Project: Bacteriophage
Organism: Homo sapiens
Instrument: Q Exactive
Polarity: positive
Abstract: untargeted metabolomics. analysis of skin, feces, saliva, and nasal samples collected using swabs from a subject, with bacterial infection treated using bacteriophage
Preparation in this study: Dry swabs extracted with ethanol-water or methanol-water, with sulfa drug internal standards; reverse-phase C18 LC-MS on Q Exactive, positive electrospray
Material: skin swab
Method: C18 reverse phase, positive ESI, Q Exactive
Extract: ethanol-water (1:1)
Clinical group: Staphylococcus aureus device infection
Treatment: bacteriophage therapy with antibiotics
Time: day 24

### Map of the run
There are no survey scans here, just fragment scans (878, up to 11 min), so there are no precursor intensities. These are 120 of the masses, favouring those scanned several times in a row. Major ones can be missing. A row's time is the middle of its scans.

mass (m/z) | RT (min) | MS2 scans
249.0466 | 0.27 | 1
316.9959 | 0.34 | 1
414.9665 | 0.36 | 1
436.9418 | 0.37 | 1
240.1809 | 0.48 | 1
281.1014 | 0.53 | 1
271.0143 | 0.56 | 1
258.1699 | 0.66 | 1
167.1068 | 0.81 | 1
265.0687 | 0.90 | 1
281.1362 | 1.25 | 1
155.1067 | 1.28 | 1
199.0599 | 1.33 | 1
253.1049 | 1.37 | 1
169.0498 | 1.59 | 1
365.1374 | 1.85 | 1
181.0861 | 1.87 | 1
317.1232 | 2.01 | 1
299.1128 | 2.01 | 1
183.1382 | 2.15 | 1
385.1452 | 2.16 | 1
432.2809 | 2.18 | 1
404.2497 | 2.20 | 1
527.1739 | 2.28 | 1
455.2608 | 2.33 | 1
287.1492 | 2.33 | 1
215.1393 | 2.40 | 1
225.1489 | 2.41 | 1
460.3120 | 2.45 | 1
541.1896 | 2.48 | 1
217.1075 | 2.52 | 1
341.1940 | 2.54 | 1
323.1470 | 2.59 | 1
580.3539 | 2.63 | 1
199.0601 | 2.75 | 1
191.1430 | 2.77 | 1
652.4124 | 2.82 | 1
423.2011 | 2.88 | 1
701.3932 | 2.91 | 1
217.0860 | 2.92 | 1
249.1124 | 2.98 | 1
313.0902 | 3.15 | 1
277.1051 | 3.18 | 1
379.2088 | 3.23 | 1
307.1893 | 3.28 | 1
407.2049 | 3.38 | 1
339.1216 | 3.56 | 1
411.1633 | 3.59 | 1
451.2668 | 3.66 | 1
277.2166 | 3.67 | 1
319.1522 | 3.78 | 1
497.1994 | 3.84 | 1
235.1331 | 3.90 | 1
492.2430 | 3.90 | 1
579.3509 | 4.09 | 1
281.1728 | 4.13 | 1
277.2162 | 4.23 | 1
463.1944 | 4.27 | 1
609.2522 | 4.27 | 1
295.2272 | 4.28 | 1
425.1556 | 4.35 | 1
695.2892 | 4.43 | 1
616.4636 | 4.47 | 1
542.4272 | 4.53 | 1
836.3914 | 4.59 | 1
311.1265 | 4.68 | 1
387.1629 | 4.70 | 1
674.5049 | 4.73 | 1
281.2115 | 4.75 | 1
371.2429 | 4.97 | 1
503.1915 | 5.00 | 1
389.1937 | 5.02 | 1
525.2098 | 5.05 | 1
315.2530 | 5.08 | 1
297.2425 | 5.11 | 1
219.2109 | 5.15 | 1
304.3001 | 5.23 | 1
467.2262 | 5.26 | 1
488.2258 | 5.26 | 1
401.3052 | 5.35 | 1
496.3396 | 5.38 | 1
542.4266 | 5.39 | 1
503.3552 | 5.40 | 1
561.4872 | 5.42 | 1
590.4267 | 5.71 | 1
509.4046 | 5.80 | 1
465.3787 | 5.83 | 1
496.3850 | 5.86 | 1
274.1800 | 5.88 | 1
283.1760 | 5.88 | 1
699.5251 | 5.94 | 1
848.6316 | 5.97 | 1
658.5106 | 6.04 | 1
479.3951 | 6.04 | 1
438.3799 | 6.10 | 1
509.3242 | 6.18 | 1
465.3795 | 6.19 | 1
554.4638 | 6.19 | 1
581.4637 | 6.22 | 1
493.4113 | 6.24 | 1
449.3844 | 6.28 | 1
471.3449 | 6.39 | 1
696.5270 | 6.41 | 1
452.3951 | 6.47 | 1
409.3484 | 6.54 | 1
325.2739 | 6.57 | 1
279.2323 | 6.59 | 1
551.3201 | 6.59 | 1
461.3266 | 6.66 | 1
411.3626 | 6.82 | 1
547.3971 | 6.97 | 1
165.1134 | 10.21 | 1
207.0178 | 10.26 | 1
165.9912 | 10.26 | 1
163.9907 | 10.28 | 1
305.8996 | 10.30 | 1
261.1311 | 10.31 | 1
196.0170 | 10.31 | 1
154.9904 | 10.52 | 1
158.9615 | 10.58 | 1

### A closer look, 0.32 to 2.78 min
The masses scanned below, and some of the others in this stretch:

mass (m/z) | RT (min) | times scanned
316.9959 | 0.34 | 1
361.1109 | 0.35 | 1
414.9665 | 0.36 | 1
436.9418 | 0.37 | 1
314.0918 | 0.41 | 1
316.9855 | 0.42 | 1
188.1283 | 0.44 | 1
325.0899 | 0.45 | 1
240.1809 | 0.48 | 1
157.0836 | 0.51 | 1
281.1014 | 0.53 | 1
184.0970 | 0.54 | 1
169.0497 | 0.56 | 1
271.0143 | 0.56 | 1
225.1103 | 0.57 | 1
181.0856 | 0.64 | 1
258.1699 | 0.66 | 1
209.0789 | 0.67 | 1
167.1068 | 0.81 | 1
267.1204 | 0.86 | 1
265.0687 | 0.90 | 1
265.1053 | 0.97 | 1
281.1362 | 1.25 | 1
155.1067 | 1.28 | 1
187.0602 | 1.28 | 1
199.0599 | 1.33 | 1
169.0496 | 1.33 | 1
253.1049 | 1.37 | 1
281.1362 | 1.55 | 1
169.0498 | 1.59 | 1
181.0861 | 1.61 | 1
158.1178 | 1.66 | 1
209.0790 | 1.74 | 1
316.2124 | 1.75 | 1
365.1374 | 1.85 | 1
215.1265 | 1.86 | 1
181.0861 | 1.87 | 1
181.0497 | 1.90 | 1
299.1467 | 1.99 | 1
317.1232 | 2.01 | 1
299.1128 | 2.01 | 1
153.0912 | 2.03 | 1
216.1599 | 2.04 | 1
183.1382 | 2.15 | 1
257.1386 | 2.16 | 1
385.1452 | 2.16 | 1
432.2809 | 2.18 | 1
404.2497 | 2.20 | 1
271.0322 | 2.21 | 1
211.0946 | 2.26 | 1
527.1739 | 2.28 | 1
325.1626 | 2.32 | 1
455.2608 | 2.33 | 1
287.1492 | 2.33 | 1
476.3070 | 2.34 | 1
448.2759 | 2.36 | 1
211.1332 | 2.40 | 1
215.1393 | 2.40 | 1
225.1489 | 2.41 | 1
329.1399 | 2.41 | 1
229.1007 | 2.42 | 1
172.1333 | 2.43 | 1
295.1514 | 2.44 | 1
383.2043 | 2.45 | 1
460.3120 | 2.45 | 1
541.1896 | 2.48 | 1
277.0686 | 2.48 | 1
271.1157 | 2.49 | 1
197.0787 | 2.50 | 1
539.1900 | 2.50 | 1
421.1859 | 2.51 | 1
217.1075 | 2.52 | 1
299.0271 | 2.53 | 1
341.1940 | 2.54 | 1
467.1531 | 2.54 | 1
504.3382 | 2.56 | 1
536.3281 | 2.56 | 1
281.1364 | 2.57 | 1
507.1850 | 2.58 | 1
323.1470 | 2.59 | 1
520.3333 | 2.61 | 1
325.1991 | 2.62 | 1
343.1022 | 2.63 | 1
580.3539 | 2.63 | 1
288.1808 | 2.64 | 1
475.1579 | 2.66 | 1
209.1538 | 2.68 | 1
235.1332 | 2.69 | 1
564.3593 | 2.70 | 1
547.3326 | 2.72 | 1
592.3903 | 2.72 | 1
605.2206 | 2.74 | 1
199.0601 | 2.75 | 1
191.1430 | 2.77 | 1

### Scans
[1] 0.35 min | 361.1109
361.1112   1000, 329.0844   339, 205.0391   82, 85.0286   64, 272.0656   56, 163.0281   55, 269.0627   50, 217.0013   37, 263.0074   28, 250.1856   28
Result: C13H22NaO10+; most likely C13H22O10 as [M+Na]+. No structure assigned.
Peak formulas, by exact mass:
  85.0286: C4H5O2+
  269.0627: C10H14NaO7+ (C3H8O3 lost)
  329.0844: C12H18NaO9+ (CH4O lost)
  361.1112: precursor

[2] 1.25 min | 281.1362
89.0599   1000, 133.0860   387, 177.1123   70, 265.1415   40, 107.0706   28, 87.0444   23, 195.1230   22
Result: Ion formula C13H22NaO5+; adduct and structure open. This ion alone may not settle the call.
Peak formulas, by exact mass:
  89.0599: C4H9O2+
  133.0860: C6H13O3+
  177.1123: C8H17O4+

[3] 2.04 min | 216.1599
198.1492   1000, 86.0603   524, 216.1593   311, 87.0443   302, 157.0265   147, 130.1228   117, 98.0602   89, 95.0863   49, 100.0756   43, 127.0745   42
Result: C11H22NO3+; most likely C11H21NO3 as [M+H]+. No structure assigned.
Peak formulas, by exact mass:
  86.0603: C4H8NO+
  87.0443: C4H7O2+
  95.0863: C7H11+
  98.0602: C5H8NO+
  100.0756: C5H10NO+
  130.1228: C7H16NO+ (C4H6O2 lost)
  198.1492: C11H20NO2+ (H2O lost)
  216.1593: precursor

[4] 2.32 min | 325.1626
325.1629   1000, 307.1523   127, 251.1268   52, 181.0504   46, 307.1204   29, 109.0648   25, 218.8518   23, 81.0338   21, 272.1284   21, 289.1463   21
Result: C15H26NaO6+; most likely C15H26O6 as [M+Na]+. No structure assigned.

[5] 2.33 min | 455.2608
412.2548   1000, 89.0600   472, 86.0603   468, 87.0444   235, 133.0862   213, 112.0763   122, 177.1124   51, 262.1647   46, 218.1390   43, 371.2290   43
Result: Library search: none. Tentative formulas, best first: C19H39N2O10+, score 0.11. Precursor loses HNCO to 412.2548. Low-mass fragments fit 133.0862 C6H13O3+, 112.0763 C6H10NO+, 89.0600 C4H9O2+, 87.0444 C4H7O2+, 86.0603 C4H8NO+. Commonly read as 133.0862 (polyethylene glycol unit), 89.0600 (polyethylene glycol unit), though other structures fit.

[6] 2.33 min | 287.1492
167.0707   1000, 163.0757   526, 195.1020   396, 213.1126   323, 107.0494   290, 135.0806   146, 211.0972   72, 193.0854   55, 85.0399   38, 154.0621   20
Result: [M+H]+ of C14H22O6; best candidate, uncertain: COc1cc(CCCO)cc(OC)c1OC(CO)CO.
Peak formulas, by exact mass:
  107.0494: C7H7O+
  135.0806: C9H11O+
  167.0707: C9H11O3+
  193.0854: C11H13O3+
  195.1020: C11H15O3+ (C3H8O3 lost)
  211.0972: C11H15O4+ (C3H8O2 lost)
  213.1126: C11H17O4+ (C3H6O2 lost)
Possible structures for C14H22O6 [M+H]+ (probability):
  COc1cc(CCCO)cc(OC)c1OC(CO)CO 68%
  other 32%

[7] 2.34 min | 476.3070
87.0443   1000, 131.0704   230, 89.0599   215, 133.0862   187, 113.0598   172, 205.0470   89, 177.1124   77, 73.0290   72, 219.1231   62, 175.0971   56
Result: [M+NH4]+ of C20H42O11, probably decaethylene glycol, OCCOCCOCCOCCOCCOCCOCCOCCOCCOCCO.
Peak formulas, by exact mass:
  73.0290: C3H5O2+
  87.0443: C4H7O2+
  89.0599: C4H9O2+
  113.0598: C6H9O2+
  131.0704: C6H11O3+
  133.0862: C6H13O3+
  175.0971: C8H15O4+
  177.1124: C8H17O4+
  219.1231: C10H19O5+
Possible structures for C20H42O11 [M+NH4]+ (probability):
  decaethylene glycol, OCCOCCOCCOCCOCCOCCOCCOCCOCCOCCO 72%
  COC(COCCOCCOCCOCCOCCOCCOCCOCCO)OC 3%
  other 25%

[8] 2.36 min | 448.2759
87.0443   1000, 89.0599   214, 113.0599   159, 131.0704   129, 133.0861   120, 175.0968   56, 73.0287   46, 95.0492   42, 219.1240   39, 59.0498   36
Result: Best ion formula, uncertain: C18H42NO11+.
Peak formulas, by exact mass:
  73.0287: C3H5O2+
  87.0443: C4H7O2+
  89.0599: C4H9O2+
  95.0492: C6H7O+
  113.0599: C6H9O2+
  131.0704: C6H11O3+
  133.0861: C6H13O3+
  175.0968: C8H15O4+

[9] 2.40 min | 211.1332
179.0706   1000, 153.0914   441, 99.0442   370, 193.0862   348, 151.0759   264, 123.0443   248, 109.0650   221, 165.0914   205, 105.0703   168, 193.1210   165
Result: C12H19O3+; most likely C12H18O3 as [M+H]+. No structure assigned.
Peak formulas, by exact mass:
  99.0442: C5H7O2+
  105.0703: C8H9+
  109.0650: C7H9O+
  123.0443: C7H7O2+ (C5H12O lost)
  151.0759: C9H11O2+ (C3H8O lost)
  153.0914: C9H13O2+ (C3H6O lost)
  165.0914: C10H13O2+ (C2H6O lost)

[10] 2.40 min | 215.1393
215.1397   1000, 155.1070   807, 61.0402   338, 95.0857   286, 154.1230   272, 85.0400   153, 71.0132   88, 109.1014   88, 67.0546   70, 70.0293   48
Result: [M+H]+ of C10H18N2O3; best candidate, uncertain: Dethiobiotin, CC1NC(=O)NC1CCCCCC(=O)O.
Peak formulas, by exact mass:
  67.0546: C5H7+
  70.0293: C3H4NO+
  71.0132: C3H3O2+
  85.0400: C3H5N2O+
  95.0857: C7H11+
  109.1014: C8H13+
  154.1230: C9H16NO+ (CH3NO2 lost)
  155.1070: C9H15O2+ (CH4N2O lost)
  215.1397: precursor
Possible structures for C10H18N2O3 [M+H]+ (probability):
  Dethiobiotin, CC1NC(=O)NC1CCCCCC(=O)O 59%
  other 41%

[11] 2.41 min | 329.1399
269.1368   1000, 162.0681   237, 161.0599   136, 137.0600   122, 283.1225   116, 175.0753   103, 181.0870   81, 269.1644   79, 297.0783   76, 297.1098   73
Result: Best ion formula, uncertain: C19H21O5+. This scan alone may not settle the call.

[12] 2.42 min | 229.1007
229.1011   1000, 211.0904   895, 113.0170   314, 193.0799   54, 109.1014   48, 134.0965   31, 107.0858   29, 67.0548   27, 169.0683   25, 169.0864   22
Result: C10H17N2O2S+; most likely C10H16N2O2S as [M+H]+. No structure assigned. Likely class: Azoles.
Peak formulas, by exact mass:
  109.1014: C8H13+
  113.0170: C4H5N2S+
  193.0799: C10H13N2S+ (2 H2O lost)
  211.0904: C10H15N2OS+ (H2O lost)
  229.1011: precursor
Possible structures for C10H16N2O2S [M+H]+ (probability):
  Nc1nc(CCCCCCC(=O)O)cs1 (in silico) 12%
  other 88%

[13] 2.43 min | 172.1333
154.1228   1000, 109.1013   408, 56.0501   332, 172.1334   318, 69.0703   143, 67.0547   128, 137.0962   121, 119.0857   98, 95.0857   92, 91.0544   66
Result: C9H18NO2+; most likely C9H17NO2 as [M+H]+. No structure assigned.
Peak formulas, by exact mass:
  56.0501: C3H6N+
  67.0547: C5H7+
  69.0703: C5H9+
  91.0544: C7H7+
  95.0857: C7H11+ (C2H7NO2 lost)
  109.1013: C8H13+ (CH5NO2 lost)
  119.0857: C9H11+ (2 H2O + NH3 lost)
  137.0962: C9H13O+ (H2O + NH3 lost)
  154.1228: C9H16NO+ (H2O lost)
  172.1334: precursor

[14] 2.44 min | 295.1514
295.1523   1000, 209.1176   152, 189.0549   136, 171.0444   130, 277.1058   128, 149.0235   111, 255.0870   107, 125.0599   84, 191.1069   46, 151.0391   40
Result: Best ion formula, uncertain: C14H24NaO5+. This ion alone may not settle the call.

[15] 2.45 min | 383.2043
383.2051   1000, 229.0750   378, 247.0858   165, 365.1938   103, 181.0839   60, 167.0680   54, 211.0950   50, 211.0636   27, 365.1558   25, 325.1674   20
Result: Best ion formula, uncertain: C18H32NaO7+.

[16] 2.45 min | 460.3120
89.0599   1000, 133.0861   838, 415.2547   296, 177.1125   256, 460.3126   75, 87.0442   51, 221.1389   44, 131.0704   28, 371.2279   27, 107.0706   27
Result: [M+NH4]+ of C20H42O10; best candidate, uncertain: PEG-10EO, CCOCCOCCOCCOCCOCCOCCOCCOCCOCCO.
Peak formulas, by exact mass:
  87.0442: C4H7O2+
  89.0599: C4H9O2+
  133.0861: C6H13O3+
  177.1125: C8H17O4+
  221.1389: C10H21O5+
  415.2547: C18H39O10+ (C2H7N lost)
  460.3126: precursor
Possible structures for C20H42O10 [M+NH4]+ (probability):
  PEG-10EO, CCOCCOCCOCCOCCOCCOCCOCCOCCOCCO 55%
  other 45%

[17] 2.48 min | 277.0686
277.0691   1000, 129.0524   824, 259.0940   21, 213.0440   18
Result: [M+Na]+ of C12H14O6; best candidate, uncertain: 2-[2-(2-hydroxyethoxy)ethoxycarbonyl]benzoic acid, O=C(O)c1ccccc1C(=O)OCCOCCO.
Peak formulas, by exact mass:
  129.0524: C4H10NaO3+
  277.0691: precursor
Possible structures for C12H14O6 [M+Na]+ (probability):
  2-[2-(2-hydroxyethoxy)ethoxycarbonyl]benzoic acid, O=C(O)c1ccccc1C(=O)OCCOCCO 62%
  other 38%

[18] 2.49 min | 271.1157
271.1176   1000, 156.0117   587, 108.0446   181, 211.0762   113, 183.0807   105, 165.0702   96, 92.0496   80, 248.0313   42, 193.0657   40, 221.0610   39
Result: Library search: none. No formula scored well. Low-mass fragments fit 108.0446 C6H6NO+, 92.0496 C6H6N+.

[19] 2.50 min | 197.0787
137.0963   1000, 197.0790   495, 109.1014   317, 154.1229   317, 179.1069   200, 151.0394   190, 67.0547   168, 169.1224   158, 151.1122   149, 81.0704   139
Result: Best ion formula, uncertain: C8H14NaO4+. Much of the strong signal is not assigned to this ion.

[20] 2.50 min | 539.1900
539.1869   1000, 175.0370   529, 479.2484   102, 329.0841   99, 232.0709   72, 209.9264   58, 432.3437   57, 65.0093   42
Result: Best ion formula, uncertain: C27H32NaO10+. This scan alone may not settle the call.
Peak formulas, by exact mass:
  175.0370: C8H8NaO3+
  232.0709: C11H13NaO4+•
  329.0841: C12H18NaO9+
  539.1869: precursor
Possible structures for C27H32O10 [M+Na]+ (probability):
  COc1cc(C(O)C(CO)Oc2ccc(C(O)C(CO)c3ccc(O)c(OC)c3)cc2OC)ccc1O 15%
  other 85%

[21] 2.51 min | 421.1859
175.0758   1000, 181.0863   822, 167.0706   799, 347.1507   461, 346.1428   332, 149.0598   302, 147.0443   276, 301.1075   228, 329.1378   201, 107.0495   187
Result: C22H29O8+; most likely C22H28O8 as [M+H]+. No structure assigned.
Peak formulas, by exact mass:
  107.0495: C7H7O+
  147.0443: C9H7O2+
  149.0598: C9H9O2+
  167.0706: C9H11O3+
  175.0758: C11H11O2+
  181.0863: C10H13O3+
  301.1075: C17H17O5+

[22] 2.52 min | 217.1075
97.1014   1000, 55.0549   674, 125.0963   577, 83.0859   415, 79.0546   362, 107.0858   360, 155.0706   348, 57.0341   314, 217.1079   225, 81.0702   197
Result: Best ion formula, uncertain: C10H17O5+.
Peak formulas, by exact mass:
  55.0549: C4H7+
  57.0341: C3H5O+
  79.0546: C6H7+
  81.0702: C6H9+
  83.0859: C6H11+
  97.1014: C7H13+
  107.0858: C8H11+
  125.0963: C8H13O+ (C2H4O4 lost)
  155.0706: C8H11O3+ (C2H6O2 lost)
  217.1079: precursor
Possible structures (probability):
  Lactone G (AA-DEG), O=C1CCCCC(=O)OCCOCCO1 as [M+H]+ 9%
  bis(2-hydroxyethyl) hexanedioate, O=C(CCCCC(=O)OCCO)OCCO as [M+H-H2O]+ 4%
  other 87%

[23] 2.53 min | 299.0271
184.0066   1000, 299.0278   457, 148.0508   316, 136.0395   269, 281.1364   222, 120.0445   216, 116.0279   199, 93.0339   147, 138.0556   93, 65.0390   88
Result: C10H11N4O3S2+; most likely C10H10N4O3S2 as [M+H]+. No structure assigned. Likely class: Benzene and substituted derivatives.
Peak formulas, by exact mass:
  65.0390: C5H5+
  93.0339: C6H5O+
  116.0279: C3H6N3S+
  120.0445: C7H6NO+
  136.0395: C7H6NO2+
  138.0556: C7H8NO2+
  148.0508: C7H6N3O+
  184.0066: C7H6NO3S+
  299.0278: precursor
Possible structures for C10H10N4O3S2 [M+H]+ (probability):
  Cc1nnc(NS(=O)(=O)c2ccc(NC=O)cc2)s1 (in silico) 22%
  other 78%

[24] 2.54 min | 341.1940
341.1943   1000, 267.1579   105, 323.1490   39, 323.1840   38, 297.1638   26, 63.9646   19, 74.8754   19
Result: Best ion formula, uncertain: C16H30NaO6+.
Peak formulas, by exact mass:
  267.1579: C13H24NaO4+ (C3H6O2 lost)
  323.1840: C16H28NaO5+ (H2O lost)
  341.1943: precursor

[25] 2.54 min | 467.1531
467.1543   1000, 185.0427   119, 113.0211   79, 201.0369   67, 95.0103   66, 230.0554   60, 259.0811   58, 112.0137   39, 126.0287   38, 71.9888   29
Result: C20H28NaO11+; most likely C20H28O11 as [M+Na]+. No structure assigned.
Peak formulas, by exact mass:
  95.0103: C3H4NaO2+
  113.0211: C3H6NaO3+
  185.0427: C6H10NaO5+
  201.0369: C6H10NaO6+
  230.0554: C11H11NaO4+•
  259.0811: C11H15O7+
  467.1543: precursor
Possible structures for C20H28O11 [M+Na]+ (probability):
  COC(=O)C=Cc1ccc(OC(CO)COC2OC(CO)C(O)C(O)C2O)c(OC)c1 (in silico) 11%
  other 89%

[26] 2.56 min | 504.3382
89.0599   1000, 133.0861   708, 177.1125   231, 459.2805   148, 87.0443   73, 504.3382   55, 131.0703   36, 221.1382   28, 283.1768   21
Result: [M+NH4]+ of C22H46O11; best candidate, uncertain: CCOCCOCCOCCOCCOCCOCCOCCOCCOCCOCCO.
Peak formulas, by exact mass:
  87.0443: C4H7O2+
  89.0599: C4H9O2+
  133.0861: C6H13O3+
  177.1125: C8H17O4+
  459.2805: C20H43O11+ (C2H7N lost)
  504.3382: precursor
Possible structures for C22H46O11 [M+NH4]+ (probability):
  CCOCCOCCOCCOCCOCCOCCOCCOCCOCCOCCO 64%
  OCCOCCOCCOCCOCCCCOCCOCCOCCOCCOCCO 3%
  other 33%

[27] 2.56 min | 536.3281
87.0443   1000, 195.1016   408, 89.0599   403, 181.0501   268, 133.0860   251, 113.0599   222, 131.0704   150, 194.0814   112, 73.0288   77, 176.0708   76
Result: C22H50NO13+; most likely C22H46O13 as [M+NH4]+. No structure assigned. This scan alone may not settle the call.
Peak formulas, by exact mass:
  73.0288: C3H5O2+
  87.0443: C4H7O2+
  89.0599: C4H9O2+
  113.0599: C6H9O2+
  131.0704: C6H11O3+
  133.0860: C6H13O3+
  176.0708: C10H10NO2+
  181.0501: C9H9O4+
  194.0814: C10H12NO3+
  195.1016: C11H15O3+

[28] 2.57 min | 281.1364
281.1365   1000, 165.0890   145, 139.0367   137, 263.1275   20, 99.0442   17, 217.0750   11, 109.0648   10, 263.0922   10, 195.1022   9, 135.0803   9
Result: C13H22NaO5+; most likely C13H22O5 as [M+Na]+. No structure assigned.
Peak formulas, by exact mass:
  99.0442: C5H7O2+
  109.0648: C7H9O+
  135.0803: C9H11O+
  139.0367: C5H8NaO3+
  165.0890: C8H14NaO2+
  195.1022: C11H15O3+
  281.1365: precursor

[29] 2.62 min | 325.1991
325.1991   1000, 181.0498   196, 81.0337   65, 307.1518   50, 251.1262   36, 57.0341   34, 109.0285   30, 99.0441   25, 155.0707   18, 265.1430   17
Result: Best ion formula, uncertain: C16H30NaO5+. This scan alone may not settle the call.

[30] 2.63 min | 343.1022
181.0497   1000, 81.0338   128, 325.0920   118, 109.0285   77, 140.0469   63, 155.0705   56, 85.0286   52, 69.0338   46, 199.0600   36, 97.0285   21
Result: [M+H-H2O]+ of C15H20O10; a weak lead is COc1cc(C(=O)OCC2OC(O)C(O)C(O)C2O)cc(OC)c1O or something close to it. Likely class: Tannins.
Peak formulas, by exact mass:
  69.0338: C4H5O+
  81.0338: C5H5O+
  85.0286: C4H5O2+
  109.0285: C6H5O2+
  155.0705: C8H11O3+
  181.0497: C9H9O4+
  325.0920: C15H17O8+ (H2O lost)

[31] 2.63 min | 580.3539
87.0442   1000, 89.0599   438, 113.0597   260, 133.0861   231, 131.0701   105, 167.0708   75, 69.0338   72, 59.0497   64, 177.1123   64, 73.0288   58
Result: Best ion formula, uncertain: C24H54NO14+.
Peak formulas, by exact mass:
  59.0497: C3H7O+
  69.0338: C4H5O+
  73.0288: C3H5O2+
  87.0442: C4H7O2+
  89.0599: C4H9O2+
  113.0597: C6H9O2+
  131.0701: C6H11O3+
  133.0861: C6H13O3+
  167.0708: C9H11O3+
  177.1123: C8H17O4+
Possible structures for C24H50O14 [M+NH4]+ (probability):
  OCCOCCOCCOCCOCCOCCOCCOCCOCCOCCOCCOCCOO 20%
  OCCOCCOCCOCCOCCOCCOOCCOCCOCCOCCOCCOCCO 4%
  other 76%

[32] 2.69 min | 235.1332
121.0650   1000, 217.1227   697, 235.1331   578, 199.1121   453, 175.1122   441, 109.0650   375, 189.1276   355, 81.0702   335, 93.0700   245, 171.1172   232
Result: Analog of Rupestonic acid (C=C(C(=O)O)C1CCC(C)C2CC(=O)C(C)=C2C1); mass difference -14.0157, -CH2. Likely C14H18O3, observed as [M+H]+. Reads as one CH2 fewer (demethylated form or lower homolog). The link is tentative.
Peak formulas, by exact mass:
  81.0702: C6H9+
  93.0700: C7H9+
  109.0650: C7H9O+
  121.0650: C8H9O+
  171.1172: C13H15+ (CH2O2 + H2O lost)
  175.1122: C12H15O+ (C2H4O2 lost)
  189.1276: C13H17O+ (CH2O2 lost)
  199.1121: C14H15O+ (2 H2O lost)
  217.1227: C14H17O2+ (H2O lost)
  235.1331: precursor

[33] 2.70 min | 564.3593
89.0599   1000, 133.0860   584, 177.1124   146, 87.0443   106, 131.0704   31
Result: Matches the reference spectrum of dodecaethylene glycol. Formula C24H50O13, ion [M+NH4]+, structure OCCOCCOCCOCCOCCOCCOCCOCCOCCOCCOCCOCCO.
Peak formulas, by exact mass:
  87.0443: C4H7O2+
  89.0599: C4H9O2+
  131.0704: C6H11O3+
  133.0860: C6H13O3+
  177.1124: C8H17O4+

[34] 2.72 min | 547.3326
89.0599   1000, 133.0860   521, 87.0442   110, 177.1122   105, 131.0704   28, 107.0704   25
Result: Comes out with scan 33, and the two masses fit one molecule, C24H50O13, as [M+NH4]+ there and [M+H]+ here. [M+H]+ of C24H50O13; best candidate, uncertain: dodecaethylene glycol, OCCOCCOCCOCCOCCOCCOCCOCCOCCOCCOCCOCCO. Likely class: Organooxygen compounds.
Peak formulas, by exact mass:
  87.0442: C4H7O2+
  89.0599: C4H9O2+
  133.0860: C6H13O3+
  177.1122: C8H17O4+
Possible structures for C24H50O13 [M+H]+ (probability):
  dodecaethylene glycol, OCCOCCOCCOCCOCCOCCOCCOCCOCCOCCOCCOCCO 60%
  other 40%

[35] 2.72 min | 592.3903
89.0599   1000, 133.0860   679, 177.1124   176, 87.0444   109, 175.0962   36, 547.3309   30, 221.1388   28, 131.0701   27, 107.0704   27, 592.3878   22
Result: C26H58NO13+; most likely C26H54O13 as [M+NH4]+. No structure assigned.
Peak formulas, by exact mass:
  87.0444: C4H7O2+
  89.0599: C4H9O2+
  133.0860: C6H13O3+
  177.1124: C8H17O4+
  592.3878: precursor
Possible structures for C26H54O13 [M+NH4]+ (probability):
  CCOCCOCCOCCOCCOCCOCCOCCOCCOCCOCCOCCOCCO 43%
  OCCOCCOCCOCCOCCOCCCCOCCOCCOCCOCCOCCOCCO 5%
  other 52%

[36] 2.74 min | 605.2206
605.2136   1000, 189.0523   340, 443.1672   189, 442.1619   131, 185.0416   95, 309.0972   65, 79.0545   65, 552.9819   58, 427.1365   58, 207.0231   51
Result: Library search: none. No formula scored well. Precursor loses C6H10O5 to 443.1672. Low-mass fragments fit 79.0545 C6H7+.

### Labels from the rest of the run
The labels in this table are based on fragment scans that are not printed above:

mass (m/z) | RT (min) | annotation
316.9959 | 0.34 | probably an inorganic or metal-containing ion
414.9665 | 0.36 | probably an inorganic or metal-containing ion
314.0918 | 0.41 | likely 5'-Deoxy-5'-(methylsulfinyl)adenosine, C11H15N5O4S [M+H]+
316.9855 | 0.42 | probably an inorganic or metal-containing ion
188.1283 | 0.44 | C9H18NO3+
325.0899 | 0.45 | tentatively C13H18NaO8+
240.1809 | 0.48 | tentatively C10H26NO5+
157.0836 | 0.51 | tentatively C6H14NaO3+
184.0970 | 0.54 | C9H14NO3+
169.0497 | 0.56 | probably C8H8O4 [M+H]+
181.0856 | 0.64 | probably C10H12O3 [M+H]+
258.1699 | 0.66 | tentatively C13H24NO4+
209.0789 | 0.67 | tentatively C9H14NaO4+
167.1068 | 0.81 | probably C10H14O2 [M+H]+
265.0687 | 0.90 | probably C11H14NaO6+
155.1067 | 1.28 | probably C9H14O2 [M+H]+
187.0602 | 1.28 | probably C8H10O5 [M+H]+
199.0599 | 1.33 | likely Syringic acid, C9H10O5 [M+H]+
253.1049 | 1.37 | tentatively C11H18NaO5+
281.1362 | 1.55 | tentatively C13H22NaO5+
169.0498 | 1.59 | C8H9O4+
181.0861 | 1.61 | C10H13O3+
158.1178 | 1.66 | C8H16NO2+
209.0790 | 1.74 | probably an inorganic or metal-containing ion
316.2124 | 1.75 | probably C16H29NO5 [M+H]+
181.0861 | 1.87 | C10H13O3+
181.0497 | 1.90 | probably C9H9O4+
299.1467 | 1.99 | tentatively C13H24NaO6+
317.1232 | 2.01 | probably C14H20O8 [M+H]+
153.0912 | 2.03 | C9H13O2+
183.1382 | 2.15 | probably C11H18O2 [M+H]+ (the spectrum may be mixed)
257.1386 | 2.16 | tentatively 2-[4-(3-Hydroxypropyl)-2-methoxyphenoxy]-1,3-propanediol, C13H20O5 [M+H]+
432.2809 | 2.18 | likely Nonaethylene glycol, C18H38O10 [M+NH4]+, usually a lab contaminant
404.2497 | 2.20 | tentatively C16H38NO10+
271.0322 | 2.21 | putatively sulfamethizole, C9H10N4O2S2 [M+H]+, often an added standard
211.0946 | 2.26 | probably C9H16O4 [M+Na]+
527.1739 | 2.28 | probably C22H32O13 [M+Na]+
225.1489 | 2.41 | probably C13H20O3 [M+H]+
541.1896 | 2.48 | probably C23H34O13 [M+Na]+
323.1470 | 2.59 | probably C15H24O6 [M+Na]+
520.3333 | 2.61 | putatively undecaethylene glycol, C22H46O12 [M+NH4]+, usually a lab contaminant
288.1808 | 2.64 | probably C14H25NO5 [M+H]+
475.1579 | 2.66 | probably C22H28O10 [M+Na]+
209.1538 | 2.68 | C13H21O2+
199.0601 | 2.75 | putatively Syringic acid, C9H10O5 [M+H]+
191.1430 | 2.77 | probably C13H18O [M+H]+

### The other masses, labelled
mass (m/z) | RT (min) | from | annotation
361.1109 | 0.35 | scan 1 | probably C13H22O10 [M+Na]+
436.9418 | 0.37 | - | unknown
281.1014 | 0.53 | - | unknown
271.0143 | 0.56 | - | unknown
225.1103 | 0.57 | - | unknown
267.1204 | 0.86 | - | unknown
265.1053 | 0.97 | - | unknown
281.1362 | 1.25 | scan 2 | probably C13H22NaO5+
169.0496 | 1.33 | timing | probably [M+H-H2O]+ of the molecule that gives 187.0602 (C8H10O5)
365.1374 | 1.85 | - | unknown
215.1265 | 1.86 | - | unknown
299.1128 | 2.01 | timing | probably [M+H-H2O]+ of the molecule that gives 317.1232 (C14H20O8)
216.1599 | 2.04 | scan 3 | probably C11H21NO3 [M+H]+
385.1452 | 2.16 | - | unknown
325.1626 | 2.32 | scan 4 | probably C15H26O6 [M+Na]+
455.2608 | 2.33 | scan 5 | unknown
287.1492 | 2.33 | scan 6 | tentatively COc1cc(CCCO)cc(OC)c1OC(CO)CO, C14H22O6 [M+H]+
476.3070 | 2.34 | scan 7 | likely decaethylene glycol, C20H42O11 [M+NH4]+, usually a lab contaminant
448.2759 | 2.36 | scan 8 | tentatively C18H42NO11+
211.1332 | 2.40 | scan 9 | probably C12H18O3 [M+H]+
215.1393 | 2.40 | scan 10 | tentatively Dethiobiotin, C10H18N2O3 [M+H]+
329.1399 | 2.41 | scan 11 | tentatively C19H21O5+
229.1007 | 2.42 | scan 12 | probably C10H16N2O2S [M+H]+
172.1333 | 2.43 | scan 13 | probably C9H17NO2 [M+H]+
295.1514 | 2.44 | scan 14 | tentatively C14H24NaO5+
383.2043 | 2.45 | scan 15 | tentatively C18H32NaO7+
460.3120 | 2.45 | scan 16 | tentatively PEG-10EO, C20H42O10 [M+NH4]+, usually a lab contaminant
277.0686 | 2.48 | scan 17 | tentatively 2-[2-(2-hydroxyethoxy)ethoxycarbonyl]benzoic acid, C12H14O6 [M+Na]+, usually a lab contaminant
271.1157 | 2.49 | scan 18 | unknown
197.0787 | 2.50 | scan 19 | tentatively C8H14NaO4+ (the spectrum may be mixed)
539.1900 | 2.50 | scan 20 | tentatively C27H32NaO10+
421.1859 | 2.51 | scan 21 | probably C22H28O8 [M+H]+
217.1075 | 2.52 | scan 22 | tentatively C10H17O5+
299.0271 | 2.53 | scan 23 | probably C10H10N4O3S2 [M+H]+
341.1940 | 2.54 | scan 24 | tentatively C16H30NaO6+
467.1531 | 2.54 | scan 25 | probably C20H28O11 [M+Na]+
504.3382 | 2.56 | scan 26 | tentatively CCOCCOCCOCCOCCOCCOCCOCCOCCOCCOCCO, C22H46O11 [M+NH4]+, usually a lab contaminant
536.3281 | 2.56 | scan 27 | probably C22H46O13 [M+NH4]+
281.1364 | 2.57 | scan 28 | probably C13H22O5 [M+Na]+
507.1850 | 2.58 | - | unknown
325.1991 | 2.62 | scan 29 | tentatively C16H30NaO5+
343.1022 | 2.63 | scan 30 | tentatively COc1cc(C(=O)OCC2OC(O)C(O)C(O)C2O)cc(OC)c1O or an isomer, C15H20O10 [M+H-H2O]+
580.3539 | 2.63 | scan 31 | tentatively C24H54NO14+
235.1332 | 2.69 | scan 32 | probably C14H18O3 [M+H]+
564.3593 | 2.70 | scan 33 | putatively dodecaethylene glycol, C24H50O13 [M+NH4]+, usually a lab contaminant
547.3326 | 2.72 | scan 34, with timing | probably [M+H]+ of the molecule that gives 564.3593 (putatively dodecaethylene glycol), usually a lab contaminant
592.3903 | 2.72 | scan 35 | probably C26H54O13 [M+NH4]+, in a PEG-type series, so probably a contaminant
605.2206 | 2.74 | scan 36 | unknown

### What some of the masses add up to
- At 1.28 min, 2 masses probably come from one molecule, C8H10O5: 187.0602 [M+H]+ and 169.0496 [M+H-H2O]+.
- At 2.01 min, 2 masses probably come from one molecule, C14H20O8: 317.1232 [M+H]+ and 299.1128 [M+H-H2O]+.
- At 2.70 min, 2 masses probably come from one molecule, putatively dodecaethylene glycol (C24H50O13), usually a lab contaminant: 564.3593 [M+NH4]+ and 547.3326 [M+H]+.